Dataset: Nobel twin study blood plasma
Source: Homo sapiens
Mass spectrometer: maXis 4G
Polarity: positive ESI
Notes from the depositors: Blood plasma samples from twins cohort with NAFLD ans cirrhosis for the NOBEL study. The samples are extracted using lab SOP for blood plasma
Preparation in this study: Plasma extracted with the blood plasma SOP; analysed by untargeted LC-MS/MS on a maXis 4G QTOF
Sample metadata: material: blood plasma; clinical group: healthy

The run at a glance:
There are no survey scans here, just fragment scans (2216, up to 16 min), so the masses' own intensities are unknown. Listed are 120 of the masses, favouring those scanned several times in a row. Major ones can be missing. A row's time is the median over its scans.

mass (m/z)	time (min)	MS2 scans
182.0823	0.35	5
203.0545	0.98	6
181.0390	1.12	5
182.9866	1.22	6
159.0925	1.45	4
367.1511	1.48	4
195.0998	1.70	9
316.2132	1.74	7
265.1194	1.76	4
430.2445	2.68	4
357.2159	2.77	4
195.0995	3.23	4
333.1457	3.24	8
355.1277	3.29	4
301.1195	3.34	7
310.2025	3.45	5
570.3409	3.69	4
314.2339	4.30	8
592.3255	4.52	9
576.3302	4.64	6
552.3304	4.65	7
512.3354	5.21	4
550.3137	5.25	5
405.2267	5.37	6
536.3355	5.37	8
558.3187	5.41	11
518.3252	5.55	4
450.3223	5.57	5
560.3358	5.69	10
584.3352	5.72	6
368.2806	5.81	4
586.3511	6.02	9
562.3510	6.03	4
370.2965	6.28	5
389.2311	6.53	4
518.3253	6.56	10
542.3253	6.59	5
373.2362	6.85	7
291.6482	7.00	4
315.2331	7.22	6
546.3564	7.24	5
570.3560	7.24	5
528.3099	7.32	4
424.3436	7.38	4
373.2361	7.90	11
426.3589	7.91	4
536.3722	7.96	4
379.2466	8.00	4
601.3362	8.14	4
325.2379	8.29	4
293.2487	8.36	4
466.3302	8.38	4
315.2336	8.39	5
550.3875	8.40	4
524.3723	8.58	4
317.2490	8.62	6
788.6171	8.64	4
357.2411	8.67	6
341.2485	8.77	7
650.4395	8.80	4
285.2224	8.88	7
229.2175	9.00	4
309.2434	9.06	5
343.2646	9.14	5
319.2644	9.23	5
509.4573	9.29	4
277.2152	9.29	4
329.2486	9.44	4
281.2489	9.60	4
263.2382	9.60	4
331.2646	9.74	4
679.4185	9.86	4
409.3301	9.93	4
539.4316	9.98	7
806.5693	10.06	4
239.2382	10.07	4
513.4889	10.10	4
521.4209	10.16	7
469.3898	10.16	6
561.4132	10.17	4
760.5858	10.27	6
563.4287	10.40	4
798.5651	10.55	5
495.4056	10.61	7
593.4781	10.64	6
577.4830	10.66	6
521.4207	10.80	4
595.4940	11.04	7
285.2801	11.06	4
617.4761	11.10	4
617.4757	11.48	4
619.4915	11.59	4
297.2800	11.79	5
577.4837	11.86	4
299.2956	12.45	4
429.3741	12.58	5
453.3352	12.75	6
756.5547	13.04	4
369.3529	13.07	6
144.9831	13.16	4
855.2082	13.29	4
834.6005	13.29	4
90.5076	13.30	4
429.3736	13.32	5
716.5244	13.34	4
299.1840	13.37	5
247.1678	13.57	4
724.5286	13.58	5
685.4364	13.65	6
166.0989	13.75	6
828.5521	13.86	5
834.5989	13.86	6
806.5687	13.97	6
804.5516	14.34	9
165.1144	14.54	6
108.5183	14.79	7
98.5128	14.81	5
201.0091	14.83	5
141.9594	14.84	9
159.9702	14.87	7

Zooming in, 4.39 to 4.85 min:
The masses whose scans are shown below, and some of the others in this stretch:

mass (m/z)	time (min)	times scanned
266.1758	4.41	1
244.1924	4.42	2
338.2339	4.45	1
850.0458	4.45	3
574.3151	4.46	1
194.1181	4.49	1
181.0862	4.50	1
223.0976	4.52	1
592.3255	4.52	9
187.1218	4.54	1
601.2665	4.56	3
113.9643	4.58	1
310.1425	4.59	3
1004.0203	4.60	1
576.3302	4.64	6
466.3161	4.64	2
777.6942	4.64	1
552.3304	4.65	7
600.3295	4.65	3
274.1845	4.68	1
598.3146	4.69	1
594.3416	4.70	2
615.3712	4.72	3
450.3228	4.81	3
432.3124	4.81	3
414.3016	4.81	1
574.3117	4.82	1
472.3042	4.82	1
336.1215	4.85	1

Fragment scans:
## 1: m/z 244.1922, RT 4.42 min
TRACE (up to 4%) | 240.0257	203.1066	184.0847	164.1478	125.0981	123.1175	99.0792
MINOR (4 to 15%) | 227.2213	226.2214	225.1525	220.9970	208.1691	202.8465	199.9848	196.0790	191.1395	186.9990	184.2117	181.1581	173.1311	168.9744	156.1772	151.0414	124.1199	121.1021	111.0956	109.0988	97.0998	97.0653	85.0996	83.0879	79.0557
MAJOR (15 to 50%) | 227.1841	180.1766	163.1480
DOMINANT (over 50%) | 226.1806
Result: [M+H]+ of C13H25NO3; probably N-Undecanoylglycine, CCCCCCCCCCC(=O)NCC(=O)O or a near isomer.
Assigned peaks: 226.1806: C13H24NO2+ (loss of H2O) | 208.1691: C13H22NO+ (loss of 2 H2O) | 181.1581: C12H21O+ (loss of CH5NO2) | 180.1766: C12H22N+ (loss of CH2O2 + H2O) | 163.1480: C12H19+ | 121.1021: C9H13+ | 97.0653: C6H9O+ (loss of C7H17NO2) | 79.0557: C6H7+

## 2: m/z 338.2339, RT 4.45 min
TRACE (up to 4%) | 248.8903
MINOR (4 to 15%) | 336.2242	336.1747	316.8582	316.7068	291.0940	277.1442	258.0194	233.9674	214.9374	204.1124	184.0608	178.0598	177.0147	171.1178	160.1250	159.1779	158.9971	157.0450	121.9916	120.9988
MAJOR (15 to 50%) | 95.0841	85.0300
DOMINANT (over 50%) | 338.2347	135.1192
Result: Best ion formula, uncertain: C19H32NO4+. A better scan would help confirm this.

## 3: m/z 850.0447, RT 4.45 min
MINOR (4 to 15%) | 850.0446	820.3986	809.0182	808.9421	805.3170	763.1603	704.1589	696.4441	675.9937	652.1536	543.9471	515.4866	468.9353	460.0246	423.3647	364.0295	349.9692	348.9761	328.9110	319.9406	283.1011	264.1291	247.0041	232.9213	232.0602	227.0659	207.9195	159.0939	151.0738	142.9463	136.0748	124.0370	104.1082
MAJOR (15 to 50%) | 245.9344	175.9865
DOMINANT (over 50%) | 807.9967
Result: Precursor loses C3H6 to 807.9967. Fragments with one fitting formula: 104.1082 C5H14NO+.

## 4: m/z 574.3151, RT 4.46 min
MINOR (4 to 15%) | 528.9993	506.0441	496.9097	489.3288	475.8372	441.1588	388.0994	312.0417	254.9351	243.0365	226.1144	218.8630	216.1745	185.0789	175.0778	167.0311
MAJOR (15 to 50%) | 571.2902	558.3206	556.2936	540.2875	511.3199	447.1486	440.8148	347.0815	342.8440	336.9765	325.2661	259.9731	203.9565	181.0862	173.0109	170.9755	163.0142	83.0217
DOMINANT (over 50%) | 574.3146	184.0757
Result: Best ion formula, uncertain: C28H49NO9P+.

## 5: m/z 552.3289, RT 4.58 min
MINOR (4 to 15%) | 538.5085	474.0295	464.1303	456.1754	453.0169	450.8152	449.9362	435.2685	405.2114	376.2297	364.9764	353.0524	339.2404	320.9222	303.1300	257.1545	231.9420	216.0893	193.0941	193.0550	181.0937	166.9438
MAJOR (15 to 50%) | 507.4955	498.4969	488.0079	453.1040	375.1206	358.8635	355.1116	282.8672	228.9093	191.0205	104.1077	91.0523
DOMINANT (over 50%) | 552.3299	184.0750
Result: Best ion formula, uncertain: C26H51NO9P+. A better scan would help confirm this.

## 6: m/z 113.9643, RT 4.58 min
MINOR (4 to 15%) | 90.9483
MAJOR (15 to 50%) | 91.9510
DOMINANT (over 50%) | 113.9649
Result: Likely iron adduct ion: FeC2H4NO+. A better scan would help confirm this.

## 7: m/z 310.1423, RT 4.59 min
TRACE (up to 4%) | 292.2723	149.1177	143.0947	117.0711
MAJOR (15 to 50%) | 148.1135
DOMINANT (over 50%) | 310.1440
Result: Tentatively Fluoxetine, CNCCC(Oc1ccc(C(F)(F)F)cc1)c1ccccc1 (C17H18F3NO, [M+H]+). A better scan would help confirm this.
Chance of each structure for C17H18F3NO [M+H]+: 0.54 Fluoxetine, CNCCC(Oc1ccc(C(F)(F)F)cc1)c1ccccc1 | 0.05 CNCCC(Oc1cccc(C(F)(F)F)c1)c1ccccc1 | 0.41 not listed

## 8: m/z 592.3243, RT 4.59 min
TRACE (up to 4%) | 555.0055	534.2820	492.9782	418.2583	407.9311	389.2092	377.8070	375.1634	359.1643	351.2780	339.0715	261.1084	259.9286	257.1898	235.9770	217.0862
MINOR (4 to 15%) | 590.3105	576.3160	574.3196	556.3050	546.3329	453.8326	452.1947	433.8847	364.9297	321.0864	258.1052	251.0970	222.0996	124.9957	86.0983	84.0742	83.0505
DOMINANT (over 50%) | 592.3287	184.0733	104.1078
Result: Ion C28H51NO10P+, likely [M+H]+ of C28H50NO10P; structure open.
Assigned peaks: 592.3287: C28H51NO10P+ (precursor) | 574.3196: C28H49NO9P+ (loss of H2O) | 556.3050: C28H47NO8P+ (loss of 2 H2O) | 534.2820: C25H45NO9P+ (loss of C3H6O) | 418.2583: C17H41NO8P+ (loss of C11H10O2) | 359.1643: C17H28O6P+ | 257.1898: C18H25O+ | 222.0996: C8H16NO6+ | 184.0733: C5H15NO4P+ | 104.1078: C5H14NO+ | 83.0505: C5H7O+
Chance of each structure for C28H50NO10P [M+H]+: 0.38 2-(prostaglandin H2)-glycero-3-phosphocholine, CCCCCC(O)C=CC1C2CC(OO2)C1CC=CCCCC(=O)OC(CO)COP(=O)([O-])OCC[N+](C)(C)C | 0.37 2-(prostaglandin E2)-glycero-3-phosphocholine, CCCCCC(O)C=CC1C(O)CC(=O)C1CC=CCCCC(=O)OC(CO)COP(=O)([O-])OCC[N+](C)(C)C | 0.25 not listed

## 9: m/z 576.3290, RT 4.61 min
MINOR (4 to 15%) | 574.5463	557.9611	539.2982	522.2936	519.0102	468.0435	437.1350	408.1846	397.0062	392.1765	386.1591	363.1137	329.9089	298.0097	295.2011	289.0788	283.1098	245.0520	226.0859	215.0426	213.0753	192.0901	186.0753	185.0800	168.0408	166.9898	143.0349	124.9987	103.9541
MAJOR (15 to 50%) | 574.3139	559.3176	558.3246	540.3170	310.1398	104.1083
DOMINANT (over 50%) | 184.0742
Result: A weak lead: LPC 20:4;O2, C28H50NO9P, [M+H]+.
Assigned peaks: 558.3246: C28H49NO8P+ (loss of H2O) | 386.1591: C14H29NO9P+ (loss of C14H22) | 283.1098: C14H20O4P+ | 213.0753: C10H13O5+ | 186.0753: C8H12NO4+ | 184.0742: C5H15NO4P+ | 166.9898: C7H4O3P+ | 143.0349: C6H7O4+ | 104.1083: C5H14NO+

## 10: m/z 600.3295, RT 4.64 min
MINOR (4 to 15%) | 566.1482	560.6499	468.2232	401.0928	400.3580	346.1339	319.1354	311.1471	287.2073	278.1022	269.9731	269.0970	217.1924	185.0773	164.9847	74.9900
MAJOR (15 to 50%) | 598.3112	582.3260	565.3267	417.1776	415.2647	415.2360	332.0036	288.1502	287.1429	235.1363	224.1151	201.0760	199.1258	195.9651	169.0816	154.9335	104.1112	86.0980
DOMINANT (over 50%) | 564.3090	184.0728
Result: Best ion formula, uncertain: C30H51NO9P+.
Assigned peaks: 582.3260: C30H49NO8P+ (loss of H2O) | 564.3090: C30H47NO7P+ (loss of 2 H2O) | 400.3580: C27H46NO+ (loss of C3H5O8P) | 319.1354: C21H19O3+ | 224.1151: C8H18NO6+ | 201.0760: C9H13O5+ | 195.9651: C3H3NO7P+ | 184.0728: C5H15NO4P+ | 86.0980: C5H12N+

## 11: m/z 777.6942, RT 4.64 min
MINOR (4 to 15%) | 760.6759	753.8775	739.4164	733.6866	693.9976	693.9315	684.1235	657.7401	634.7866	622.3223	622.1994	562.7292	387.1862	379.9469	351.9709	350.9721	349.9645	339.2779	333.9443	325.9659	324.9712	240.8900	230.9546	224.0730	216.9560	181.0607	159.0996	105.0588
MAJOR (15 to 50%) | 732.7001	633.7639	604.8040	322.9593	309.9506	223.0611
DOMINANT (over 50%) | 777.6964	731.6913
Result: Best ion formula, uncertain: C49H93O6+. A better scan would help confirm this.

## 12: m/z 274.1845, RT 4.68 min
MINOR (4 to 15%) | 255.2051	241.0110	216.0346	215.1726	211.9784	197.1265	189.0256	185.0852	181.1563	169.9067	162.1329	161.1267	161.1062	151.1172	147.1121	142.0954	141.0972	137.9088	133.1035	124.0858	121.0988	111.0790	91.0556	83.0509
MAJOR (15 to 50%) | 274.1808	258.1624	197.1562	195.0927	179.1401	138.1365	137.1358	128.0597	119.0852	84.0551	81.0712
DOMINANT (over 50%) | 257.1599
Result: Best ion formula, uncertain: C14H28NO2S+. A better scan would help confirm this.

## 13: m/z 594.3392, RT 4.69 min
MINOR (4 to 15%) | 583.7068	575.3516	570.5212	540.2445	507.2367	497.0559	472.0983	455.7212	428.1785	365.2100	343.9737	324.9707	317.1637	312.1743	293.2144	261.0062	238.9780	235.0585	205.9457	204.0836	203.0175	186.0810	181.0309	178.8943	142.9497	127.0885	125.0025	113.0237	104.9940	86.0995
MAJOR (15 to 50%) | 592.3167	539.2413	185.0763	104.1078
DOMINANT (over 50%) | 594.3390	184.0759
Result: The ion is C28H53NO10P+. A better scan would help confirm this.
Assigned peaks: 594.3390: C28H53NO10P+ (precursor) | 507.2367: C23H40O10P+ (loss of C5H13N) | 365.2100: C17H34O6P+ | 235.0585: C5H16O8P+ | 184.0759: C12H10NO+ | 113.0237: C5H5O3+ | 104.1078: C5H14NO+

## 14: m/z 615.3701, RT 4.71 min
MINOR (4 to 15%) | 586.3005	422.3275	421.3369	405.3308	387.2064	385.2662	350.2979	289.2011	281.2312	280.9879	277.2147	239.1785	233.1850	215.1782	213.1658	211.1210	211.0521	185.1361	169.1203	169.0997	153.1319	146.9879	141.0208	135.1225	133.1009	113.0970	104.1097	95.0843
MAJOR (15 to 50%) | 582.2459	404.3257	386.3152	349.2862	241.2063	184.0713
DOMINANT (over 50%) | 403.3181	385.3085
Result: Best ion formula, uncertain: C32H55O11+. A better scan would help confirm this.

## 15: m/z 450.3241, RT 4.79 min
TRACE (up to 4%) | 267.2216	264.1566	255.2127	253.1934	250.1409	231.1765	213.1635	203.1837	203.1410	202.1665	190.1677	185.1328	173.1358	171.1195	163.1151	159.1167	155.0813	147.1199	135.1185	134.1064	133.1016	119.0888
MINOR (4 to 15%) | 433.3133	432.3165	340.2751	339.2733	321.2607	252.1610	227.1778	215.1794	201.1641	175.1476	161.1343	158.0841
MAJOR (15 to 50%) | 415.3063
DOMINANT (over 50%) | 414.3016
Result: [M+H]+ of C26H43NO5. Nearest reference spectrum Glycoursodeoxycholic acid, CC12CCC(O)CC1CC(O)C1C2CCC2(C)C(C(C)CCC(=O)NCC(=O)O)CCC12; the fit is partial, so an isomer is as likely.
Assigned peaks: 414.3016: C26H40NO3+ (loss of 2 H2O) | 321.2607: C24H33+ | 252.1610: C14H22NO3+ (loss of C12H22O2) | 215.1794: C16H23+ | 213.1635: C16H21+ | 201.1641: C15H21+ | 185.1328: C14H17+ | 175.1476: C13H19+ | 161.1343: C12H17+ | 135.1185: C10H15+

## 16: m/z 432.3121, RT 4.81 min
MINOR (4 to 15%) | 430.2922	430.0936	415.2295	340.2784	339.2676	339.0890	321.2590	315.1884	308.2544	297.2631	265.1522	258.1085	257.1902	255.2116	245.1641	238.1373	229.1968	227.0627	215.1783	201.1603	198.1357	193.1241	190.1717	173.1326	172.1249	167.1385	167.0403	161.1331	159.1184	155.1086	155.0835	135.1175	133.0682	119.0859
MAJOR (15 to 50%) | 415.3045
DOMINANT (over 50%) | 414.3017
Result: Comes out with scan 15, and together they fit one molecule, C26H43NO5, as [M+H]+ there and [M+H-H2O]+ here. Without that clue: [M+H-H2O]+ of C26H43NO5; probably glycodeoxycholic acid, CC(CCC(=O)NCC(=O)O)C1CCC2C3CCC4CC(O)CCC4(C)C3CC(O)C12C or a near isomer. Likely class: Steroids and steroid derivatives.
Assigned peaks: 414.3017: C26H40NO3+ (loss of H2O) | 339.2676: C24H35O+ (loss of C2H7NO3) | 321.2590: C24H33+ | 257.1902: C18H25O+ (loss of C8H17NO3) | 255.2116: C19H27+ (loss of C7H15NO4) | 229.1968: C17H25+ | 193.1241: C12H17O2+ | 173.1326: C13H17+ | 161.1331: C12H17+ | 159.1184: C12H15+ | 155.1086: C9H15O2+ | 135.1175: C10H15+ | 119.0859: C9H11+
Chance of each structure for C26H43NO5 [M+H-H2O]+: 0.08 glycodeoxycholic acid, CC(CCC(=O)NCC(=O)O)C1CCC2C3CCC4CC(O)CCC4(C)C3CC(O)C12C | 0.04 Glycohyodeoxycholic acid, CC(CCC(=O)NCC(=O)O)C1CCC2C3CC(O)C4CC(O)CCC4(C)C3CCC12C | 0.88 not listed

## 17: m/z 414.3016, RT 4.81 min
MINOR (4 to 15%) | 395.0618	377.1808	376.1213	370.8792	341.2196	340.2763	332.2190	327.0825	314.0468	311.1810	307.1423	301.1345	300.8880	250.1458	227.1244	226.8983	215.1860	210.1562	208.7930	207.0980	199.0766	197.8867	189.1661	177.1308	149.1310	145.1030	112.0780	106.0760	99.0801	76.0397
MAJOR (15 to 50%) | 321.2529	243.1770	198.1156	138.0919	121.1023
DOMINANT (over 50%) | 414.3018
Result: The ion is C26H40NO3+. A better scan would help confirm this.

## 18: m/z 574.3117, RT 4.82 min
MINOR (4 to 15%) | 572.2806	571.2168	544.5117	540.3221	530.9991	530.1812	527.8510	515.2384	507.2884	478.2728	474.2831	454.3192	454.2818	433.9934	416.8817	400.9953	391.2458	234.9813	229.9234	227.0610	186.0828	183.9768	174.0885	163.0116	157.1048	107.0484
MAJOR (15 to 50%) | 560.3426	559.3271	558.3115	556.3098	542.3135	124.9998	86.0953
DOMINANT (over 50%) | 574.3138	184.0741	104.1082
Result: Best ion formula, uncertain: C28H49NO9P+. A better scan would help confirm this.
Assigned peaks: 574.3138: C28H49NO9P+ (precursor) | 556.3098: C28H47NO8P+ (loss of H2O) | 515.2384: C25H40O9P+ (loss of C3H9N) | 478.2728: C26H41NO5P+ | 454.3192: C25H44NO6+ (loss of C3H5O3P) | 184.0741: C5H15NO4P+ | 124.9998: C2H6O4P+ | 107.0484: C7H7O+ | 104.1082: C5H14NO+
Chance of each structure for C28H50NO10P [M+H-H2O]+: 0.12 2-(prostaglandin H2)-glycero-3-phosphocholine, CCCCCC(O)C=CC1C2CC(OO2)C1CC=CCCCC(=O)OC(CO)COP(=O)([O-])OCC[N+](C)(C)C | 0.11 2-(prostaglandin E2)-glycero-3-phosphocholine, CCCCCC(O)C=CC1C(O)CC(=O)C1CC=CCCCC(=O)OC(CO)COP(=O)([O-])OCC[N+](C)(C)C | 0.77 not listed

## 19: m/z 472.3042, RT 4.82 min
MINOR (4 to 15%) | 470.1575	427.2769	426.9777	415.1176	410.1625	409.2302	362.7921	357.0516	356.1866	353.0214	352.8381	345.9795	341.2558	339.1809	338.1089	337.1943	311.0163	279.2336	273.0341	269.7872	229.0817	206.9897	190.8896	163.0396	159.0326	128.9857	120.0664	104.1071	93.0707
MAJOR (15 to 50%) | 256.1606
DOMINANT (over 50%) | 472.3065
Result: Elutes with scan 15, and together they fit one molecule, C26H43NO5, as [M+H]+ there and [M+Na]+ here. That would make the ion C26H43NNaO5+.

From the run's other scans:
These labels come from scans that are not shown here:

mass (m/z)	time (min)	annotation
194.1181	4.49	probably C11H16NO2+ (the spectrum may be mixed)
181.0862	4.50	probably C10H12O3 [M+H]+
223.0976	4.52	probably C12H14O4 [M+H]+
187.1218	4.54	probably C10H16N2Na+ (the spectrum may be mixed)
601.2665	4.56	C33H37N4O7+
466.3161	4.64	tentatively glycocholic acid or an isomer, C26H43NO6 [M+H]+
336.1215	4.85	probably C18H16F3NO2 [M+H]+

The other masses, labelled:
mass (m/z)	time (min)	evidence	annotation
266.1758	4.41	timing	probably [M+Na]+ of the molecule that gives 244.1924 (likely N-Undecanoylglycine or an isomer)
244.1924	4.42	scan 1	likely N-Undecanoylglycine or an isomer, C13H25NO3 [M+H]+
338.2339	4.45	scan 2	tentatively C19H32NO4+
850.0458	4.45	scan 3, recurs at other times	unassigned (perhaps background, or a peak's tail)
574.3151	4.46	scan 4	tentatively C28H49NO9P+
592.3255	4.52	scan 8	probably C28H50NO10P [M+H]+
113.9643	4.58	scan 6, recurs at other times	probably an iron adduct ion (perhaps background, or a peak's tail)
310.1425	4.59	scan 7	tentatively Fluoxetine, C17H18F3NO [M+H]+
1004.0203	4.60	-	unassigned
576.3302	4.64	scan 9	tentatively LPC 20:4;O2, C28H50NO9P [M+H]+
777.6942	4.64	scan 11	tentatively C49H93O6+
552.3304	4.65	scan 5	tentatively C26H51NO9P+
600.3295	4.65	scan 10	tentatively C30H51NO9P+
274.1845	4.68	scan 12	tentatively C14H28NO2S+
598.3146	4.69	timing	probably [M+Na]+ of the molecule that gives 576.3302 (tentatively LPC 20:4;O2)
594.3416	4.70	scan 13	probably C28H53NO10P+
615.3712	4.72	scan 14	tentatively C32H55O11+
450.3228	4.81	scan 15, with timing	tentatively Glycoursodeoxycholic acid or an isomer, C26H43NO5 [M+H]+, though it may just be [M+H]+ of the molecule that gives 432.3124 (likely glycodeoxycholic acid or an isomer)
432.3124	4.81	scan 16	likely glycodeoxycholic acid or an isomer, C26H43NO5 [M+H-H2O]+
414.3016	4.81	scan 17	probably C26H40NO3+
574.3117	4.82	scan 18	tentatively C28H49NO9P+
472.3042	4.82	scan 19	tentatively C26H43NNaO5+

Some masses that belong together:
- At 4.42 min, 2 masses probably come from one molecule, likely N-Undecanoylglycine or an isomer (C13H25NO3): 244.1924 [M+H]+ and 266.1758 [M+Na]+.
- At 4.64 min, 2 masses probably come from one molecule, tentatively LPC 20:4;O2 (C28H50NO9P): 576.3302 [M+H]+ and 598.3146 [M+Na]+.